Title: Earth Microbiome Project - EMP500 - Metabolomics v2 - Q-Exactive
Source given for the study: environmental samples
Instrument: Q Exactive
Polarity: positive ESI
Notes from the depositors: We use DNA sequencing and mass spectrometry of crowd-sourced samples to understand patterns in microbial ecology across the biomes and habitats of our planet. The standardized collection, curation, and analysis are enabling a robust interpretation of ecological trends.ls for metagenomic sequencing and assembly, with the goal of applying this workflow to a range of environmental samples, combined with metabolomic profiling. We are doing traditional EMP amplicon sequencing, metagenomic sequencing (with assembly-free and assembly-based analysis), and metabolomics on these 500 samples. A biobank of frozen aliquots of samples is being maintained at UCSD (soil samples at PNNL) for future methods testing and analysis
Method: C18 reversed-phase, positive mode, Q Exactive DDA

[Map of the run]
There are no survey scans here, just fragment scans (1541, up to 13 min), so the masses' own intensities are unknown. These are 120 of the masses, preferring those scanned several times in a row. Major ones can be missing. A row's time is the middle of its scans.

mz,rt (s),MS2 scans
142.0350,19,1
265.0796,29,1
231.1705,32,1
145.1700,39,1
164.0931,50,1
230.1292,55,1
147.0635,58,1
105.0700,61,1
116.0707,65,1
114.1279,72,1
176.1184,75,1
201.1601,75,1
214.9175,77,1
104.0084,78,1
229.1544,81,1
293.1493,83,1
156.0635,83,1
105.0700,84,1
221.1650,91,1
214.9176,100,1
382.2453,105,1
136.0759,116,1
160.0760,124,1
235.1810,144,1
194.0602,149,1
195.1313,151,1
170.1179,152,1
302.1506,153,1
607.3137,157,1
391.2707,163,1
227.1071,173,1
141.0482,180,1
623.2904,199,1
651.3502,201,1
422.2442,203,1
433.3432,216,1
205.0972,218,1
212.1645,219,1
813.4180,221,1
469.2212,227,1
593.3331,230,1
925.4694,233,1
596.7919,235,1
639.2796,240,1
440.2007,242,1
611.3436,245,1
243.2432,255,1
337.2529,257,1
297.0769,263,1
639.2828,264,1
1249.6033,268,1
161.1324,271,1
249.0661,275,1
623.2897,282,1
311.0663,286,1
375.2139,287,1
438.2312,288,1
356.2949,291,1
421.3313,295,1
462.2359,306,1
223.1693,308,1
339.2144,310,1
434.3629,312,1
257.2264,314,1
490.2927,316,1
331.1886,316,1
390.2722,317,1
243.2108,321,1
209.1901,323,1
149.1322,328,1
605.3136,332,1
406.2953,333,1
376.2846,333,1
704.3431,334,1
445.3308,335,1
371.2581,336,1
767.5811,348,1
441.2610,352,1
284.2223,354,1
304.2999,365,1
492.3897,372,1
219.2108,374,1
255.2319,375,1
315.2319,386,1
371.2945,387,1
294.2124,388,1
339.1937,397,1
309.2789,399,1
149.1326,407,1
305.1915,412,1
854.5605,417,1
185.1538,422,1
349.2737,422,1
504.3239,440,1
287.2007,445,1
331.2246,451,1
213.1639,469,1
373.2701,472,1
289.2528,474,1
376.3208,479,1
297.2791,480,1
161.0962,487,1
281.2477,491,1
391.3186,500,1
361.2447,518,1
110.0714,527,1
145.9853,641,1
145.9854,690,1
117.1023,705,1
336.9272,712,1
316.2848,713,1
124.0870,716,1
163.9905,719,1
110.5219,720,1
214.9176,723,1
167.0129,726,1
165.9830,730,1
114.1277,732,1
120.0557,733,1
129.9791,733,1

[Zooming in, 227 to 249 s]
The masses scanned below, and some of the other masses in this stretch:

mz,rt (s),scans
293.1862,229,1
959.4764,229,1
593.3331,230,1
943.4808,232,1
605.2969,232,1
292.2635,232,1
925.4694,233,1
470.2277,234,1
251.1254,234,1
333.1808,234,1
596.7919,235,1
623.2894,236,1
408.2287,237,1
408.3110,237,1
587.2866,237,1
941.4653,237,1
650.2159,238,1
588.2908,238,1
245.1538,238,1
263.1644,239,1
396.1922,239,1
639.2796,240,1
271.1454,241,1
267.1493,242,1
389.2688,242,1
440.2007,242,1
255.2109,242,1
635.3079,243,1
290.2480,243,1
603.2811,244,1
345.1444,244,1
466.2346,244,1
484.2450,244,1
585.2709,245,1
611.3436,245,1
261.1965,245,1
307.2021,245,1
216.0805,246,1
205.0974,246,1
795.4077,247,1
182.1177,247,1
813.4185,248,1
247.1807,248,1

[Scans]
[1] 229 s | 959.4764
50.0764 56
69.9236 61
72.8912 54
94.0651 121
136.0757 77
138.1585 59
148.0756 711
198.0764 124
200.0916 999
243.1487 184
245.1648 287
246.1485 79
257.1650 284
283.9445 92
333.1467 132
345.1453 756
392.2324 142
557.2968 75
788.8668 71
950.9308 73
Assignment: By mass alone: 136.0757 C8H10NO+, 94.0651 C6H8N+.

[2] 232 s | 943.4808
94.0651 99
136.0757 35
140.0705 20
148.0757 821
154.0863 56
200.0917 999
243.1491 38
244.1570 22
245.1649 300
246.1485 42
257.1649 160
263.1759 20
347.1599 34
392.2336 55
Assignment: By mass alone: 154.0863 C8H12NO2+, 94.0651 C6H8N+.

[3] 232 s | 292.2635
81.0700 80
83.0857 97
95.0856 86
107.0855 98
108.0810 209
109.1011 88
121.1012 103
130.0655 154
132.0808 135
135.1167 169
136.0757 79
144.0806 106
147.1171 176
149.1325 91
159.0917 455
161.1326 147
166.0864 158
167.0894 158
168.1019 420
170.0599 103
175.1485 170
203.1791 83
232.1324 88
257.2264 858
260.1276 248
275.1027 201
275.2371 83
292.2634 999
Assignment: C19H34NO+; most likely C19H33NO as [M+H]+. No structure assigned. Estimated probability 0.76.
Peaks:
81.0700 C6H9+
83.0857 C6H11+
95.0856 C7H11+ (loss of C12H23NO)
107.0855 C8H11+ (loss of C11H23NO)
108.0810 C7H10N+ (loss of C12H24O)
109.1011 C8H13+ (loss of C11H21NO)
121.1012 C9H13+ (loss of C10H21NO)
132.0808 C9H10N+
135.1167 C10H15+ (loss of C9H19NO)
136.0757 C8H10NO+ (loss of C11H24)
147.1171 C11H15+ (loss of C8H19NO)
149.1325 C11H17+ (loss of C8H17NO)
161.1326 C12H17+ (loss of C7H17NO)
175.1485 C13H19+ (loss of C6H15NO)
203.1791 C15H23+ (loss of C4H11NO)
257.2264 C19H29+ (loss of H2O + NH3)
275.2371 C19H31O+ (loss of NH3)
292.2634 C19H34NO+ (precursor)
Ranked candidates for C19H33NO [M+H]+:
CC12CCC3C(CCC4CC(N)CCC43C)C1CCC2O (11%)
CC12CCC3C(CCC4CC(O)CCC43C)C1CCC2N (7%)
CC12CC(O)C3C(CCC4CCCCC43C)C1CCC2N (4%)
something else (78%)

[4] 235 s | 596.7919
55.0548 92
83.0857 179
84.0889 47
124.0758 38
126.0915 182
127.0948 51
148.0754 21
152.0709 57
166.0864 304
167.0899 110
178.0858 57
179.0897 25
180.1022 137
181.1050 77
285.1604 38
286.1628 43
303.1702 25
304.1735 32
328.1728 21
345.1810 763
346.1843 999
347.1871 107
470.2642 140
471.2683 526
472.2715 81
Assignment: By mass alone: 166.0864 C9H12NO2+, 152.0709 C8H10NO2+, 126.0915 C7H12NO+, 83.0857 C6H11+.

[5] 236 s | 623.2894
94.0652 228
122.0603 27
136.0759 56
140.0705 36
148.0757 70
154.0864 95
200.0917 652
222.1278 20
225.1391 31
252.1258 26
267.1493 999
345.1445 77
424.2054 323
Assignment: By mass alone: 154.0864 C8H12NO2+, 136.0759 C8H10NO+, 94.0652 C6H8N+.

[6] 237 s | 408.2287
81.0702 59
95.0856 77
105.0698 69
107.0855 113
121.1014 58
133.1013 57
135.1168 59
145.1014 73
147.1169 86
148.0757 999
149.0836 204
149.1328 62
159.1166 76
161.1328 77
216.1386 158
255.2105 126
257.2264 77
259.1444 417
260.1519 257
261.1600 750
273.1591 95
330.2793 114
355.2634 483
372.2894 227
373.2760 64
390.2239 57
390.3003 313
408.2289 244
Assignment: Ion formula C24H30N3O3+; adduct and structure open. This scan alone may not settle the call. Estimated probability 0.90.
Peaks:
81.0702 C6H9+
95.0856 C7H11+
105.0698 C8H9+
107.0855 C8H11+
121.1014 C9H13+
133.1013 C10H13+
135.1168 C10H15+
145.1014 C11H13+
147.1169 C11H15+
148.0757 C9H10NO+
149.0836 C9H11NO+•
149.1328 C11H17+
159.1166 C12H15+
161.1328 C12H17+
216.1386 C14H18NO+ (loss of C10H12N2O2)
255.2105 C19H27+ (loss of C5H3N3O3)
259.1444 C15H19N2O2+ (loss of C9H11NO)
260.1519 C15H20N2O2+•
261.1600 C15H21N2O2+ (loss of C9H9NO)
273.1591 C16H21N2O2+ (loss of C8H9NO)
408.2289 C24H30N3O3+ (precursor)

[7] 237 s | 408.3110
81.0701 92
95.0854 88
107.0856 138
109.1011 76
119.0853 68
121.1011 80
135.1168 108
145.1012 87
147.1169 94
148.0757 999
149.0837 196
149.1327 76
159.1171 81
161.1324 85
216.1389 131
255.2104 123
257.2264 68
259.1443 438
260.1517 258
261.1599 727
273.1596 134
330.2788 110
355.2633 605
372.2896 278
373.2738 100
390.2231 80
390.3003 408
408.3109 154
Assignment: Tentative composition C24H42NO4+. Estimated probability 0.62.
Peaks:
81.0701 C6H9+
95.0854 C7H11+
107.0856 C8H11+
109.1011 C8H13+
119.0853 C9H11+
121.1011 C9H13+
135.1168 C10H15+
145.1012 C11H13+
147.1169 C11H15+
148.0757 C9H10NO+
149.0837 C9H11NO+•
149.1327 C11H17+
159.1171 C12H15+
161.1324 C12H17+
216.1389 C14H18NO+
257.2264 C19H29+ (loss of C5H13NO4)
330.2788 C22H36NO+ (loss of C2H6O3)
355.2633 C24H35O2+ (loss of 2 H2O + NH3)
372.2896 C24H38NO2+ (loss of 2 H2O)
373.2738 C24H37O3+ (loss of H2O + NH3)
390.3003 C24H40NO3+ (loss of H2O)
408.3109 C24H42NO4+ (precursor)

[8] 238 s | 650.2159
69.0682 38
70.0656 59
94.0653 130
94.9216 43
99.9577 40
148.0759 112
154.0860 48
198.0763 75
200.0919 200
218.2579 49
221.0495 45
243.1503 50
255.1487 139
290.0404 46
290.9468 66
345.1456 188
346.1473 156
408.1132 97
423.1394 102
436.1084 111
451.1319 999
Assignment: By mass alone: 94.0653 C6H8N+, 70.0656 C4H8N+.

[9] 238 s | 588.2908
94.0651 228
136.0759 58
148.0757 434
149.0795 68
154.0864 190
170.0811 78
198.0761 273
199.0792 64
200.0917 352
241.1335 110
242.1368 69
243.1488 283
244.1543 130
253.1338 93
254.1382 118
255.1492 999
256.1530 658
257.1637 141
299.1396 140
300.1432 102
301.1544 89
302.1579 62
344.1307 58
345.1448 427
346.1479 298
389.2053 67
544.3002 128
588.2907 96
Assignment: C33H39N4O6+; most likely C33H38N4O6 as [M+H]+. No structure assigned. Estimated probability 0.82. Class: Tetrapyrroles and derivatives. The selected precursor is its M+1 isotope peak.

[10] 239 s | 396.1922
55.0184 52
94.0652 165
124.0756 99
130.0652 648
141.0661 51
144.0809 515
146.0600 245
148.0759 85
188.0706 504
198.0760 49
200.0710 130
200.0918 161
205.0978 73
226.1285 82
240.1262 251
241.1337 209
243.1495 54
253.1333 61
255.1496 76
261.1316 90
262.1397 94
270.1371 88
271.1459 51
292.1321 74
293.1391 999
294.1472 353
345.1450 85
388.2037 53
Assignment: By mass alone: 144.0809 C10H10N+, 141.0661 C6H9N2O2+, 130.0652 C9H8N+, 124.0756 C7H10NO+, 94.0652 C6H8N+. Often a marker: 130.0652 (indole methylene); isomers are possible.

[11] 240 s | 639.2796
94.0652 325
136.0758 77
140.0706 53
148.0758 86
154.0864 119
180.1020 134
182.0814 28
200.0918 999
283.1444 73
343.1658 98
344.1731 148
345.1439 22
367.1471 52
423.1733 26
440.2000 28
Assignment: By mass alone: 154.0864 C8H12NO2+, 140.0706 C7H10NO2+, 136.0758 C8H10NO+, 94.0652 C6H8N+.

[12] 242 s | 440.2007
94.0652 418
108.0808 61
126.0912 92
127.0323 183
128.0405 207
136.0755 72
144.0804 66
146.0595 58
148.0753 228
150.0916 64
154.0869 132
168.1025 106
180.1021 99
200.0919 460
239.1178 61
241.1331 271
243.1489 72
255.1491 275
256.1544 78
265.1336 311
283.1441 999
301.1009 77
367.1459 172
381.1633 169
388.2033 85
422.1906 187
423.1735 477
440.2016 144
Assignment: Neutral losses: NH3 to 423.1735, H2O to 422.1906. By mass alone: 150.0916 C9H12NO+, 148.0753 C9H10NO+, 144.0804 C10H10N+, 136.0755 C8H10NO+, 126.0912 C7H12NO+, 108.0808 C7H10N+, 94.0652 C6H8N+.

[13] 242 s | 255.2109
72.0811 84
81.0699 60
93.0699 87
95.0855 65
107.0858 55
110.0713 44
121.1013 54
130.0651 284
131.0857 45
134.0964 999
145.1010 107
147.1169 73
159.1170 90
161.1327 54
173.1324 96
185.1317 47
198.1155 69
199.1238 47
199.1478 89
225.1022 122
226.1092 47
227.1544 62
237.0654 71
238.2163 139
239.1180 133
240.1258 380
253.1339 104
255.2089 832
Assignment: Ion formula C19H27+; adduct and structure open. This scan alone may not settle the call.

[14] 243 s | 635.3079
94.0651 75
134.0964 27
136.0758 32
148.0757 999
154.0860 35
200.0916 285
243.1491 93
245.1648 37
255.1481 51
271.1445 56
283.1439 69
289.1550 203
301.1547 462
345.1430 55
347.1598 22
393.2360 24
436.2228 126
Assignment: By mass alone: 94.0651 C6H8N+. Formula candidates: C34H43N4O8+, score 0.16.

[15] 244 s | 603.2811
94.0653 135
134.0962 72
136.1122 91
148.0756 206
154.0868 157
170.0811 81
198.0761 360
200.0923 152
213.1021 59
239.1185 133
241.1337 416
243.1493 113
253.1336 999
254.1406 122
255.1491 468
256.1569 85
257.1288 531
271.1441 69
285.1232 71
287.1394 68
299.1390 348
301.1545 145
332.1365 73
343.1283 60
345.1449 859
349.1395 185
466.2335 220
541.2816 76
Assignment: By mass alone: 170.0811 C8H12NO3+, 154.0868 C8H12NO2+, 136.1122 C9H14N+, 134.0962 C9H12N+, 94.0653 C6H8N+. Formula candidates: C33H39N4O7+, score 0.08.

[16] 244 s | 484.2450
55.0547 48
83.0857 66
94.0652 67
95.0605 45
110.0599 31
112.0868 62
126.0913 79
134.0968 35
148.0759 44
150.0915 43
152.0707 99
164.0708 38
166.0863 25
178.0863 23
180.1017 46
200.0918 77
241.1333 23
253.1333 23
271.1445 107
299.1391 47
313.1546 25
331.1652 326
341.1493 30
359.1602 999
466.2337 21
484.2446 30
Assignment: C26H34N3O6+; most likely C26H33N3O6 as [M+H]+. No structure assigned. Estimated probability 0.84.
Peaks:
55.0547 C4H7+
83.0857 C6H11+
94.0652 C6H8N+
95.0605 C5H7N2+
112.0868 C5H10N3+
126.0913 C7H12NO+
148.0759 C9H10NO+
150.0915 C9H12NO+
152.0707 C8H10NO2+
180.1017 C10H14NO2+
200.0918 C9H14NO4+
271.1445 C16H19N2O2+
299.1391 C17H19N2O3+ (loss of C9H15NO3)
331.1652 C18H23N2O4+ (loss of C8H11NO2)
359.1602 C19H23N2O5+ (loss of C7H11NO)
484.2446 C26H34N3O6+ (precursor)

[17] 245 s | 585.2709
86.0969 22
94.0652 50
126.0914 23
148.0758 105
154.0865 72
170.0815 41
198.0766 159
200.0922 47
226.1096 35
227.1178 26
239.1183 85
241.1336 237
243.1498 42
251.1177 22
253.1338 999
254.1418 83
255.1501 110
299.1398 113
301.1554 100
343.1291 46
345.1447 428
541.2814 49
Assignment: By mass alone: 154.0865 C8H12NO2+, 94.0652 C6H8N+. Formula candidates: C33H37N4O6+, score 0.11.

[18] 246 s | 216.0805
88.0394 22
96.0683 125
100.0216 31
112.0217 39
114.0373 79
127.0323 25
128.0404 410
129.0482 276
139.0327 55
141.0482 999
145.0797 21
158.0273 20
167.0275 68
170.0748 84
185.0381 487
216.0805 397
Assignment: Tentatively Ovothiol B, CNC(Cc1c(S)ncn1C)C(=O)O (C8H13N3O2S, [M+H]+). Estimated probability 0.56.
Peaks:
114.0373 C5H8NS+ (loss of C3H6N2O2)
129.0482 C5H9N2S+ (loss of C3H5NO2)
139.0327 C6H7N2S+ (loss of C2H7NO2)
141.0482 C6H9N2S+ (loss of C2H5NO2)
167.0275 C7H7N2OS+
170.0748 C7H12N3S+ (loss of CH2O2)
185.0381 C7H9N2O2S+ (loss of CH5N)
216.0805 C8H14N3O2S+ (precursor)
Ranked candidates for C8H13N3O2S [M+H]+:
Ovothiol B, CNC(Cc1c(S)ncn1C)C(=O)O (56%)
something else (44%)

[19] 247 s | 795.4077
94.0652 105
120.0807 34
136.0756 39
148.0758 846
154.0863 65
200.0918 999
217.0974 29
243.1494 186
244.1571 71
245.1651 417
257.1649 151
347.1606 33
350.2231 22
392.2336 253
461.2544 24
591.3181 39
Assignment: By mass alone: 154.0863 C8H12NO2+, 94.0652 C6H8N+.

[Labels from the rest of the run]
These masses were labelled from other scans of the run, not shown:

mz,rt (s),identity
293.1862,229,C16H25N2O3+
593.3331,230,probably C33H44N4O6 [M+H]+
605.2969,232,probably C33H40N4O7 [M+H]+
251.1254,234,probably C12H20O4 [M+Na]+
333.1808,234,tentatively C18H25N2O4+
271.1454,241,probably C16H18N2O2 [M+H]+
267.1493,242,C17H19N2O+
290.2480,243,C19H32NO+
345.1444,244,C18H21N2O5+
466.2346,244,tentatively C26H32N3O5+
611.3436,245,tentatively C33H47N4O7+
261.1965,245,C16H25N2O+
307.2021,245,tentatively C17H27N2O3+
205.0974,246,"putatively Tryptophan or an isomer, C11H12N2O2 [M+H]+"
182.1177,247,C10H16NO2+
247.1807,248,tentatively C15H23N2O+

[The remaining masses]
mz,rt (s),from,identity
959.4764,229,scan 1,unlabelled
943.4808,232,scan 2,unlabelled
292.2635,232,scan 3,probably C19H33NO [M+H]+
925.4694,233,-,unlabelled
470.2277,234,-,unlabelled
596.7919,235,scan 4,unlabelled
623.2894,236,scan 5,unlabelled
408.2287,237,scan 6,probably C24H30N3O3+
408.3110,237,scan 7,tentatively C24H42NO4+
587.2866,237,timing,probably [M+H-H2O]+ of the molecule that gives 605.2969 (C33H40N4O7)
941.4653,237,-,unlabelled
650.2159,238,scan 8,unlabelled
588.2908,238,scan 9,perhaps an isotope peak of C33H39N4O6+
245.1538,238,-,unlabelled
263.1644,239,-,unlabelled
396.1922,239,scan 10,unlabelled
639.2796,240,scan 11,unlabelled
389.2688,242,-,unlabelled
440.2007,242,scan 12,unlabelled
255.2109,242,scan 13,probably C19H27+
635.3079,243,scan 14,unlabelled
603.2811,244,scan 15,unlabelled
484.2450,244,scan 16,probably C26H33N3O6 [M+H]+
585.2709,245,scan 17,unlabelled
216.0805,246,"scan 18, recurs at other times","tentatively Ovothiol B, C8H13N3O2S [M+H]+ (perhaps background, or a peak's tail)"
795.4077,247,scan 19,unlabelled
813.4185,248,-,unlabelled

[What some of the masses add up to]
- At 232 s, 2 masses probably come from one molecule, C33H40N4O7: 605.2969 [M+H]+ and 587.2866 [M+H-H2O]+.